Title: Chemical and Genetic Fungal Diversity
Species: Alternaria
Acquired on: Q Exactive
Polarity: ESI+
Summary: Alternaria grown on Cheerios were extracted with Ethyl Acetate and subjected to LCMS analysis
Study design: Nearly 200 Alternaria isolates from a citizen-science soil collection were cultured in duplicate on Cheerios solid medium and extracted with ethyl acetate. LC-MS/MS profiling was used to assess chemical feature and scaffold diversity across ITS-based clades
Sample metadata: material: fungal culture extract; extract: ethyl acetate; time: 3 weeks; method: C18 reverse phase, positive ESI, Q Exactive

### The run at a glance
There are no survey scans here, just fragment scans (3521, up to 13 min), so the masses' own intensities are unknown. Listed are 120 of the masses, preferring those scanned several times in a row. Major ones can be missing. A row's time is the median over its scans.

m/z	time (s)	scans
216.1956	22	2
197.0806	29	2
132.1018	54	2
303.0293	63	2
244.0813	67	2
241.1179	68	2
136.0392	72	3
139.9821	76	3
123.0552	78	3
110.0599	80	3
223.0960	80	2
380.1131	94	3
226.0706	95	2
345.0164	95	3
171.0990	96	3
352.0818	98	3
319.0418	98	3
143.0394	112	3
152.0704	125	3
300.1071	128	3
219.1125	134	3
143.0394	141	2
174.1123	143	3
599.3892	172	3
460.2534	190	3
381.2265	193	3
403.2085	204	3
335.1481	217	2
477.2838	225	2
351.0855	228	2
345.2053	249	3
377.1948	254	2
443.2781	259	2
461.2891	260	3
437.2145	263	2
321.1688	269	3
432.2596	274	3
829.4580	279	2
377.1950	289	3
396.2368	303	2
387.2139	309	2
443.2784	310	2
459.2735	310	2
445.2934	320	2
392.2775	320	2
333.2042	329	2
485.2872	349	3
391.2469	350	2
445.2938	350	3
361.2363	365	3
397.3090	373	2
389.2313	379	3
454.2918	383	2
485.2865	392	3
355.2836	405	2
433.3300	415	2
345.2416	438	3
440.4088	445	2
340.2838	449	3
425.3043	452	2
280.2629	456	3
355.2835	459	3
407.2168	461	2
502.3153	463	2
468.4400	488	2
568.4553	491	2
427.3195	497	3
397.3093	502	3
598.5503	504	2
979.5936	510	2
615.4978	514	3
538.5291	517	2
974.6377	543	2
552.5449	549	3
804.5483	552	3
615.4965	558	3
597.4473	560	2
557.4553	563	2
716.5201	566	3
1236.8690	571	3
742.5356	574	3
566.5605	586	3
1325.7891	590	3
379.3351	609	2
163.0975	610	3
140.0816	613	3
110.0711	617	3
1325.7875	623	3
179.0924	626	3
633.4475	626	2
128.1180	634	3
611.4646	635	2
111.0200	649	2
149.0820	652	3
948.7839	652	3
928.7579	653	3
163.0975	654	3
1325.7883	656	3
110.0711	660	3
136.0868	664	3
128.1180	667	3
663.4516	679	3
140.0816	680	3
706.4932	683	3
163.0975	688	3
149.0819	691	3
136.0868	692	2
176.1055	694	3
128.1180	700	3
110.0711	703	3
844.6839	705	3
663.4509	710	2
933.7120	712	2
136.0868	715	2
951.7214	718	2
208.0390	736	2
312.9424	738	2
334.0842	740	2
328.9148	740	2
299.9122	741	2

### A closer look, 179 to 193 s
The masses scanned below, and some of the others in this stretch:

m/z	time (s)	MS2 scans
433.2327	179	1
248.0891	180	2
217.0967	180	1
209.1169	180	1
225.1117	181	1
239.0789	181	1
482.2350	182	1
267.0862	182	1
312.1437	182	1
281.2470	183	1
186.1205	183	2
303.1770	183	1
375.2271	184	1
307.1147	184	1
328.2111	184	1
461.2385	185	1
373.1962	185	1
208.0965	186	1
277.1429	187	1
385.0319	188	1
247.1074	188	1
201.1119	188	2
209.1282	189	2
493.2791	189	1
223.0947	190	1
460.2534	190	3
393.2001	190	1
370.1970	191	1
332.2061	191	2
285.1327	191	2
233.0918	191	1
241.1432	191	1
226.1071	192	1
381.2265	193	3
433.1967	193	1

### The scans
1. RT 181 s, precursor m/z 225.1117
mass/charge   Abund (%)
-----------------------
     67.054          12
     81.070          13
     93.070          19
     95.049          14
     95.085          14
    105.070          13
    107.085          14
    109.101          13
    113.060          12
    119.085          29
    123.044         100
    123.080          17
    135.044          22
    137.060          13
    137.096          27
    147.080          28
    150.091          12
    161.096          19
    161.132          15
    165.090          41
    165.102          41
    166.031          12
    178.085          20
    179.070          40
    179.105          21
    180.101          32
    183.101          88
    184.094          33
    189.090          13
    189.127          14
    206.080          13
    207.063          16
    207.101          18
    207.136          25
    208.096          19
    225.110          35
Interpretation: C12H17O4+; most likely C12H16O4 as [M+H]+. No structure assigned.
Peak assignments: 67.054 = C5H7+; 81.070 = C6H9+; 93.070 = C7H9+; 95.049 = C6H7O+; 95.085 = C7H11+; 105.070 = C8H9+; 107.085 = C8H11+; 109.101 = C8H13+; 113.060 = C6H9O2+; 119.085 = C9H11+; 123.044 = C7H7O2+; 123.080 = C8H11O+; 135.044 = C8H7O2+ (loss of C4H10O2); 137.060 = C8H9O2+ (loss of C4H8O2); 137.096 = C9H13O+ (loss of C3H4O3); 147.080 = C10H11O+ (loss of C2H6O3); 161.096 = C11H13O+ (loss of CH2O2 + H2O); 165.090 = C10H13O2+ (loss of C2H4O2); 179.070 = C10H11O3+ (loss of C2H6O); 183.101 = C10H15O3+ (loss of C2H2O); 189.090 = C12H13O2+ (loss of 2 H2O); 207.101 = C12H15O3+ (loss of H2O); 225.110 = precursor

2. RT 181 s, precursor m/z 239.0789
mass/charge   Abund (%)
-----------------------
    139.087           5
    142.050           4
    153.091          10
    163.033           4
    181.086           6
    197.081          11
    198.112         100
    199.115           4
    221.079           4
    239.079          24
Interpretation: Composition C12H12N2NaO2+; not identified further. This ion alone may not settle the call. Much of the strong signal is not assigned to this ion.

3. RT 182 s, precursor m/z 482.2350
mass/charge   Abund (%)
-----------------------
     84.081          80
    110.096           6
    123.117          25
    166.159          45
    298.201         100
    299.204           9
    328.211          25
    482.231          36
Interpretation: C22H37NNaO9+; most likely C22H37NO9 as [M+Na]+. No structure assigned. This ion alone may not settle the call.
Peak assignments: 84.081 = C5H10N+; 110.096 = C7H12N+; 123.117 = C9H15+; 166.159 = C11H20N+; 298.201 = C16H28NO4+; 328.211 = C17H30NO5+; 482.231 = precursor

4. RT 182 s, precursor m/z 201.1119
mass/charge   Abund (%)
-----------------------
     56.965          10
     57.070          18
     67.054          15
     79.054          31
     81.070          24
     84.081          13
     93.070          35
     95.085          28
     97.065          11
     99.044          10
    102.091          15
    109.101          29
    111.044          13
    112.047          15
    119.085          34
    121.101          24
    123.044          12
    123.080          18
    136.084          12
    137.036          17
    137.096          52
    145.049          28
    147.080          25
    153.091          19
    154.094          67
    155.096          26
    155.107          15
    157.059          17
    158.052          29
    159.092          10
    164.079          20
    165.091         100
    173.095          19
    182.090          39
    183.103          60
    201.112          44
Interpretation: Losses from the precursor: 2 H2O to 165.091, 3 H2O to 147.080, C4H8 to 145.049, CH2O2 + H2O to 137.096. By mass alone: 159.092 C10H11N2+, 155.107 C9H15O2+, 153.091 C9H13O2+, 145.049 C6H9O4+, 137.096 C9H13O+, 123.080 C8H11O+, 111.044 C6H7O2+, 109.101 C8H13+, 99.044 C5H7O2+, 97.065 C6H9O+, 95.085 C7H11+, 93.070 C7H9+, 84.081 C5H10N+, 81.070 C6H9+, 79.054 C6H7+, 67.054 C5H7+, 57.070 C4H9+. Formula: undetermined. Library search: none.

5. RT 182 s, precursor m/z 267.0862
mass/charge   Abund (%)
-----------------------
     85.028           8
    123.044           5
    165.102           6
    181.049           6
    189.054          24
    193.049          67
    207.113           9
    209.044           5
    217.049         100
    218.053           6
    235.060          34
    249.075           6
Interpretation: Composition C13H15O6+; not identified further.
Peak assignments: 85.028 = C4H5O2+; 123.044 = C7H7O2+; 181.049 = C9H9O4+ (loss of C4H6O2); 189.054 = C11H9O3+ (loss of C2H6O3); 193.049 = C10H9O4+ (loss of C3H6O2); 209.044 = C10H9O5+ (loss of C3H6O); 217.049 = C12H9O4+; 235.060 = C12H11O5+ (loss of CH4O); 249.075 = C13H13O5+ (loss of H2O)

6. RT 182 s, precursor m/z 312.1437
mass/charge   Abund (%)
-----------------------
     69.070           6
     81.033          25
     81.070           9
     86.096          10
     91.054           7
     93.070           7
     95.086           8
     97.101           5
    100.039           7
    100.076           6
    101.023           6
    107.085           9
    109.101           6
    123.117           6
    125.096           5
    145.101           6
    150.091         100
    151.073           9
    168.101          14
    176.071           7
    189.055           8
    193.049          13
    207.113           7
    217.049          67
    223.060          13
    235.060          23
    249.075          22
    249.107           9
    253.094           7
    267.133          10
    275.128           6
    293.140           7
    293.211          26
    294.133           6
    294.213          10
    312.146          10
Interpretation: Tentative composition C15H22NO6+.
Peak assignments: 69.070 = C5H9+; 81.033 = C5H5O+; 81.070 = C6H9+; 86.096 = C5H12N+; 91.054 = C7H7+; 93.070 = C7H9+; 95.086 = C7H11+; 97.101 = C7H13+; 100.039 = C4H6NO2+; 100.076 = C5H10NO+; 101.023 = C4H5O3+; 107.085 = C8H11+; 109.101 = C8H13+; 123.117 = C9H15+; 125.096 = C8H13O+; 145.101 = C11H13+; 150.091 = C9H12NO+; 168.101 = C9H14NO2+; 176.071 = C10H10NO2+; 193.049 = C10H9O4+; 217.049 = C12H9O4+; 223.060 = C11H11O5+ (loss of C4H11NO); 235.060 = C12H11O5+; 249.075 = C13H13O5+; 294.133 = C15H20NO5+ (loss of H2O); 312.146 = precursor

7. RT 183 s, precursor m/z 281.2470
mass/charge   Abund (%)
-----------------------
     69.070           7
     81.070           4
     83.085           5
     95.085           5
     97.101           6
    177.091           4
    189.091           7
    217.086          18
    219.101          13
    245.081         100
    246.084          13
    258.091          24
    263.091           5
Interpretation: Composition C18H33O2+; not identified further. A better scan would help confirm this. Much of the strong signal is not assigned to this ion.

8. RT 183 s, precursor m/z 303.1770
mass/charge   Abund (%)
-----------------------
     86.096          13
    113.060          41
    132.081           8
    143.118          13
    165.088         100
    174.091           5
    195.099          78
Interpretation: C11H23N6O4, [M]+: c1(N)nc(N(COC)COC)[nH+]c(N(COC)COC)n1 or an isomer (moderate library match).
Peak assignments: 165.088 = C6H9N6+

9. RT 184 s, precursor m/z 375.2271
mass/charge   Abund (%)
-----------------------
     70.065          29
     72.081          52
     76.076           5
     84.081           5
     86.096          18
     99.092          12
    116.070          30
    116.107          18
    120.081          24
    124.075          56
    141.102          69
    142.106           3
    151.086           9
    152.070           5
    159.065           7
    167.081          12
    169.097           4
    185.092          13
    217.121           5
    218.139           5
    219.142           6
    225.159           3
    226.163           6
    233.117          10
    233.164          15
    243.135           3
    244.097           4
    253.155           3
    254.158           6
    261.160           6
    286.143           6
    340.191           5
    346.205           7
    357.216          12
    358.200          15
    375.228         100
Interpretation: C21H31N2O4+; most likely C21H30N2O4 as [M+H]+. No structure assigned.
Peak assignments: 70.065 = C4H8N+; 72.081 = C4H10N+; 76.076 = C3H10NO+; 84.081 = C5H10N+; 86.096 = C5H12N+; 99.092 = C5H11N2+; 116.070 = C5H10NO2+; 116.107 = C6H14NO+; 120.081 = C8H10N+; 124.075 = C7H10NO+; 141.102 = C7H13N2O+; 151.086 = C8H11N2O+; 152.070 = C8H10NO2+; 159.065 = C7H11O4+; 167.081 = C8H11N2O2+; 169.097 = C8H13N2O2+; 185.092 = C8H13N2O3+; 217.121 = C14H17O2+; 218.139 = C10H20NO4+; 225.159 = C12H21N2O2+; 233.117 = C14H17O3+; 233.164 = C14H21N2O+; 244.097 = C14H14NO3+; 253.155 = C13H21N2O3+; 261.160 = C15H21N2O2+; 286.143 = C17H20NO3+ (loss of C4H11NO); 340.191 = C21H26NO3+ (loss of H2O + NH3); 357.216 = C21H29N2O3+ (loss of H2O); 358.200 = C21H28NO4+ (loss of NH3); 375.228 = precursor

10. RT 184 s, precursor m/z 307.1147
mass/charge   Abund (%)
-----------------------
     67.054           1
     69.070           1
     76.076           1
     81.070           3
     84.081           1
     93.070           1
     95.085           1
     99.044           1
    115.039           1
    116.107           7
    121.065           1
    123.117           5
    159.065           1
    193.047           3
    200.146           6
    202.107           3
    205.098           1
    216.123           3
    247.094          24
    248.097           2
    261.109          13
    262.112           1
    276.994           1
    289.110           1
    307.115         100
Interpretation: C14H20NaO6+; most likely C14H20O6 as [M+Na]+. No structure assigned.
Peak assignments: 67.054 = C5H7+; 69.070 = C5H9+; 81.070 = C6H9+; 93.070 = C7H9+; 95.085 = C7H11+; 99.044 = C5H7O2+; 115.039 = C5H7O3+; 121.065 = C8H9O+; 123.117 = C9H15+; 159.065 = C7H11O4+; 193.047 = C8H10NaO4+; 247.094 = C12H16NaO4+ (loss of C2H4O2); 261.109 = C13H18NaO4+ (loss of CH2O2); 307.115 = precursor

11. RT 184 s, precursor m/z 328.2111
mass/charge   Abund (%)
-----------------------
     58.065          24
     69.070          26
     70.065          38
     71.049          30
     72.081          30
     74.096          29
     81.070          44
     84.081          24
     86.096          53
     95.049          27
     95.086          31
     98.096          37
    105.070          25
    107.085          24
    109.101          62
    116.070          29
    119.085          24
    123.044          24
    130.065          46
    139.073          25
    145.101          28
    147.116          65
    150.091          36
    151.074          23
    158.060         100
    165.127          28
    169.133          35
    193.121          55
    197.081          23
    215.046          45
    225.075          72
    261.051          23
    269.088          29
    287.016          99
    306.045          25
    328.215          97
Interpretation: By mass alone: 169.133 C9H17N2O+, 165.127 C11H17O+, 150.091 C9H12NO+, 147.116 C11H15+, 145.101 C11H13+, 123.044 C7H7O2+, 119.085 C9H11+, 116.070 C5H10NO2+, 109.101 C8H13+, 107.085 C8H11+, 105.070 C8H9+, 98.096 C6H12N+, 95.086 C7H11+, 95.049 C6H7O+, 86.096 C5H12N+, 84.081 C5H10N+, 81.070 C6H9+, 74.096 C4H12N+, 72.081 C4H10N+, 71.049 C4H7O+, 70.065 C4H8N+, 69.070 C5H9+, 58.065 C3H8N+. Often a marker: 86.096 (leucine or isoleucine immonium), 84.081 (lysine or pipecolate immonium), 70.065 (proline immonium); isomers are possible. Formula: undetermined. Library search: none.

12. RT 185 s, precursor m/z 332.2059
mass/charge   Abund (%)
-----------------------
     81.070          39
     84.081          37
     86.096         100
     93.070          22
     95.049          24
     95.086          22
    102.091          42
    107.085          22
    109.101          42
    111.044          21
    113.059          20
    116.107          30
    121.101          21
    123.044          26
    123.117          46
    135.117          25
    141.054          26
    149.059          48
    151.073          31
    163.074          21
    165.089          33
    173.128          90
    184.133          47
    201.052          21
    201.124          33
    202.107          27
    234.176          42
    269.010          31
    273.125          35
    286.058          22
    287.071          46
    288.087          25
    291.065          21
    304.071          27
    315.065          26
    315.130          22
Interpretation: Tentative composition C16H30NO6+. A better scan would help confirm this.
Peak assignments: 81.070 = C6H9+; 93.070 = C7H9+; 95.049 = C6H7O+; 95.086 = C7H11+; 107.085 = C8H11+; 109.101 = C8H13+; 111.044 = C6H7O2+; 113.059 = C6H9O2+; 123.044 = C7H7O2+; 123.117 = C9H15+; 135.117 = C10H15+; 141.054 = C7H9O3+; 149.059 = C9H9O2+; 163.074 = C10H11O2+; 184.133 = C10H18NO2+; 202.107 = C9H16NO4+

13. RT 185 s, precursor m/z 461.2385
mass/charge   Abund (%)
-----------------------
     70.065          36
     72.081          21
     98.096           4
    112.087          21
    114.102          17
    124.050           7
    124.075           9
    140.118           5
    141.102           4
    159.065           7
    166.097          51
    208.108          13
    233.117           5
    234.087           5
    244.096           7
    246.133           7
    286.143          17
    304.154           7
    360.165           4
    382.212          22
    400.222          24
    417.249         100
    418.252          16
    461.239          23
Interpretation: C23H33N4O6+; most likely C23H32N4O6 as [M+H]+. No structure assigned.
Peak assignments: 70.065 = C4H8N+; 72.081 = C4H10N+; 98.096 = C6H12N+; 112.087 = C5H10N3+; 114.102 = C5H12N3+; 124.050 = C5H6N3O+; 124.075 = C7H10NO+; 140.118 = C7H14N3+; 141.102 = C7H13N2O+; 159.065 = C7H11O4+; 166.097 = C8H12N3O+; 208.108 = C10H14N3O2+; 233.117 = C14H17O3+; 234.087 = C11H12N3O3+; 244.096 = C14H14NO3+; 246.133 = C11H20NO5+; 286.143 = C17H20NO3+; 304.154 = C17H22NO4+; 382.212 = C22H28N3O3+ (loss of CH5NO3); 400.222 = C22H30N3O4+ (loss of CH3NO2); 417.249 = C22H33N4O4+ (loss of CO2); 461.239 = precursor

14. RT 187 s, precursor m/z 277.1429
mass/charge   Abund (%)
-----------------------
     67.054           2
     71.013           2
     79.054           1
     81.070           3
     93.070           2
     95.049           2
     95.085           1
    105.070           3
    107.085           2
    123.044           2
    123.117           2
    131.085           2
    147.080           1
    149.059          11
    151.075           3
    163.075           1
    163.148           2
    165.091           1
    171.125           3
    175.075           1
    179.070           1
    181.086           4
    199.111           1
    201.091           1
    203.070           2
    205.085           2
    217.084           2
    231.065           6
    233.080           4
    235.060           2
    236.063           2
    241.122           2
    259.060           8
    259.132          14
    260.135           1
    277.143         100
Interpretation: Composition C16H21O4+; not identified further.
Peak assignments: 67.054 = C5H7+; 71.013 = C3H3O2+; 79.054 = C6H7+; 81.070 = C6H9+; 93.070 = C7H9+; 95.049 = C6H7O+; 95.085 = C7H11+; 105.070 = C8H9+; 107.085 = C8H11+; 123.044 = C7H7O2+; 123.117 = C9H15+; 131.085 = C10H11+; 147.080 = C10H11O+; 149.059 = C9H9O2+; 151.075 = C9H11O2+; 163.075 = C10H11O2+; 163.148 = C12H19+; 165.091 = C10H13O2+; 175.075 = C11H11O2+; 179.070 = C10H11O3+ (loss of C6H10O); 181.086 = C10H13O3+ (loss of C6H8O); 199.111 = C14H15O+ (loss of C2H6O3); 201.091 = C13H13O2+ (loss of C3H8O2); 203.070 = C12H11O3+ (loss of C4H10O); 205.085 = C12H13O3+ (loss of C4H8O); 233.080 = C13H13O4+ (loss of C3H8); 241.122 = C16H17O2+ (loss of 2 H2O); 259.132 = C16H19O3+ (loss of H2O); 277.143 = precursor

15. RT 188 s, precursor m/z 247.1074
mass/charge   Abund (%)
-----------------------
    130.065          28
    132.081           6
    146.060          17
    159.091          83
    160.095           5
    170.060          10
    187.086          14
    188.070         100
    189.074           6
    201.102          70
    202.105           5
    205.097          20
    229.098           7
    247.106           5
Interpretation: Level 2: N-Acetyltryptophan | C13H14N2O3 | [M+H]+ | c1ccc2c(CC(NC(C)=O)C(=O)O)c[nH]c2c1.
Peak assignments: 130.065 = C9H8N+ indolylmethyl (quinolinium); 132.081 = C9H10N+; 146.060 = C9H8NO+; 159.091 = C10H11N2+ tryptophan immonium; 170.060 = C11H8NO+ (loss of C2H7NO2); 187.086 = C11H11N2O+ (loss of C2H4O2); 188.070 = C11H10NO2+ (loss of C2H5NO); 201.102 = C12H13N2O+ (loss of CH2O2); 205.097 = C11H13N2O2+ (loss of C2H2O); 247.106 = precursor

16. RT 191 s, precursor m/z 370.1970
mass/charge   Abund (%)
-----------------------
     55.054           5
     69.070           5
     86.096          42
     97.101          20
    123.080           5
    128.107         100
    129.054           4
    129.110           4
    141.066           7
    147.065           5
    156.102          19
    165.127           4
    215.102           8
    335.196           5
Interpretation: C17H28N3O6+; most likely C17H27N3O6 as [M+H]+. No structure assigned. Likely class: Carboxylic acids and derivatives.
Peak assignments: 55.054 = C4H7+; 69.070 = C5H9+; 86.096 = C5H12N+; 97.101 = C7H13+; 123.080 = C8H11O+; 128.107 = C7H14NO+; 129.054 = C6H9O3+; 141.066 = C6H9N2O2+; 147.065 = C6H11O4+; 156.102 = C8H14NO2+; 165.127 = C11H17O+; 215.102 = C9H15N2O4+

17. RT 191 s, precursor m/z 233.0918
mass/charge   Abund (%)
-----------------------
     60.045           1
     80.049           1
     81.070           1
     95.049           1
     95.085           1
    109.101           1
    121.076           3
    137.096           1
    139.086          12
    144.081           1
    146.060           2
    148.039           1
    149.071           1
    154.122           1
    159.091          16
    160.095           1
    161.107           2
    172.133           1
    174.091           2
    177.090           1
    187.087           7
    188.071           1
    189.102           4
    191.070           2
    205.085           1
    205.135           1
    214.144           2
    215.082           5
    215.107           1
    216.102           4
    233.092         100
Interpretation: C12H13N2O3+; most likely C12H12N2O3 as [M+H]+. No structure assigned.
Peak assignments: 60.045 = C2H6NO+; 80.049 = C5H6N+; 81.070 = C6H9+; 95.049 = C6H7O+; 121.076 = C7H9N2+; 137.096 = C9H13O+ (loss of C3N2O2); 144.081 = C10H10N+ (loss of C2H3NO3); 146.060 = C9H8NO+ (loss of C3H5NO2); 148.039 = C8H6NO2+ (loss of C4H7NO); 149.071 = C8H9N2O+ (loss of C4H4O2); 159.091 = C10H11N2+ (loss of C2H2O3); 161.107 = C10H13N2+ (loss of C2O3); 174.091 = C11H12NO+ (loss of CHNO2); 177.090 = C11H13O2+ (loss of CN2O); 187.087 = C11H11N2O+ (loss of CH2O2); 188.071 = C11H10NO2+ (loss of CH3NO); 189.102 = C11H13N2O+ (loss of CO2); 191.070 = C11H11O3+ (loss of CH2N2); 233.092 = precursor

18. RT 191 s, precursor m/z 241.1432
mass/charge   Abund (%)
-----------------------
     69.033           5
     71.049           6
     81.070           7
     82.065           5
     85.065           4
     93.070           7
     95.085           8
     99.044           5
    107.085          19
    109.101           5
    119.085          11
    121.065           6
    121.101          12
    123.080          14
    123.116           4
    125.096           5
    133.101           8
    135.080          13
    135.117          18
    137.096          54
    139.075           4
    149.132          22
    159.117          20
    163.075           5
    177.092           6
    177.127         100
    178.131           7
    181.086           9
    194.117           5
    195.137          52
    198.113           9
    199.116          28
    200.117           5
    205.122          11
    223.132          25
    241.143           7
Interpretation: C13H21O4+; most likely C13H20O4 as [M+H]+. No structure assigned.
Peak assignments: 69.033 = C4H5O+; 71.049 = C4H7O+; 81.070 = C6H9+; 85.065 = C5H9O+; 93.070 = C7H9+; 95.085 = C7H11+; 99.044 = C5H7O2+; 107.085 = C8H11+; 109.101 = C8H13+; 119.085 = C9H11+; 121.065 = C8H9O+; 123.080 = C8H11O+; 123.116 = C9H15+; 125.096 = C8H13O+; 133.101 = C10H13+; 135.080 = C9H11O+; 135.117 = C10H15+; 137.096 = C9H13O+; 139.075 = C8H11O2+; 149.132 = C11H17+ (loss of C2H4O4); 159.117 = C12H15+; 163.075 = C10H11O2+; 177.127 = C12H17O+ (loss of CH2O2 + H2O); 181.086 = C10H13O3+ (loss of C3H8O); 195.137 = C12H19O2+ (loss of CH2O2); 205.122 = C13H17O2+ (loss of 2 H2O); 223.132 = C13H19O3+ (loss of H2O); 241.143 = precursor

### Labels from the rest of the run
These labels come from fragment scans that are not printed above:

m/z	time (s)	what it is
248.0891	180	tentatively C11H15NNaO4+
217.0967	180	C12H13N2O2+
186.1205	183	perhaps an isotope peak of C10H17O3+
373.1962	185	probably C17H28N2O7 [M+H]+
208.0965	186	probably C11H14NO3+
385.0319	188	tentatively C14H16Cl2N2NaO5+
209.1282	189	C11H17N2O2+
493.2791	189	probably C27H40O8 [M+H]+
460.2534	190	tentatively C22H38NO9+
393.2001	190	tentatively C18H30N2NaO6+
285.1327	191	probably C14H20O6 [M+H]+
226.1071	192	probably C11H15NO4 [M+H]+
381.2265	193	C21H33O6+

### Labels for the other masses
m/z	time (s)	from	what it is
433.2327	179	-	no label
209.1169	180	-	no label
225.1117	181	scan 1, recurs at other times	probably C12H16O4 [M+H]+ (perhaps background, or a peak's tail)
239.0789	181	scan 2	probably C12H12N2NaO2+ (the spectrum may be mixed)
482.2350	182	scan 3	probably C22H37NO9 [M+Na]+
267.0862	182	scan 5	C13H15O6+
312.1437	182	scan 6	tentatively C15H22NO6+
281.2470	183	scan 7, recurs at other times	probably C18H33O2+ (the spectrum may be mixed) (perhaps background, or a peak's tail)
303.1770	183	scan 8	tentatively COCN(COC)c1nc(N)nc(N(COC)COC)[nH+]1 or an isomer, C11H23N6O4 [M]+, usually a lab contaminant
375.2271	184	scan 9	probably C21H30N2O4 [M+H]+
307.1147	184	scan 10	probably C14H20O6 [M+Na]+
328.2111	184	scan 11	no label
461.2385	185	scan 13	probably C23H32N4O6 [M+H]+
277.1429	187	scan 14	C16H21O4+
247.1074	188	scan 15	putatively N-Acetyltryptophan, C13H14N2O3 [M+H]+
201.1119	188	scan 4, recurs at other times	no label (perhaps background, or a peak's tail)
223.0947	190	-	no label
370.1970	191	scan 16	probably C17H27N3O6 [M+H]+
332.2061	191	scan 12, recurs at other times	tentatively C16H30NO6+ (perhaps background, or a peak's tail)
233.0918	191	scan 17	probably C12H12N2O3 [M+H]+
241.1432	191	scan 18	probably C13H20O4 [M+H]+
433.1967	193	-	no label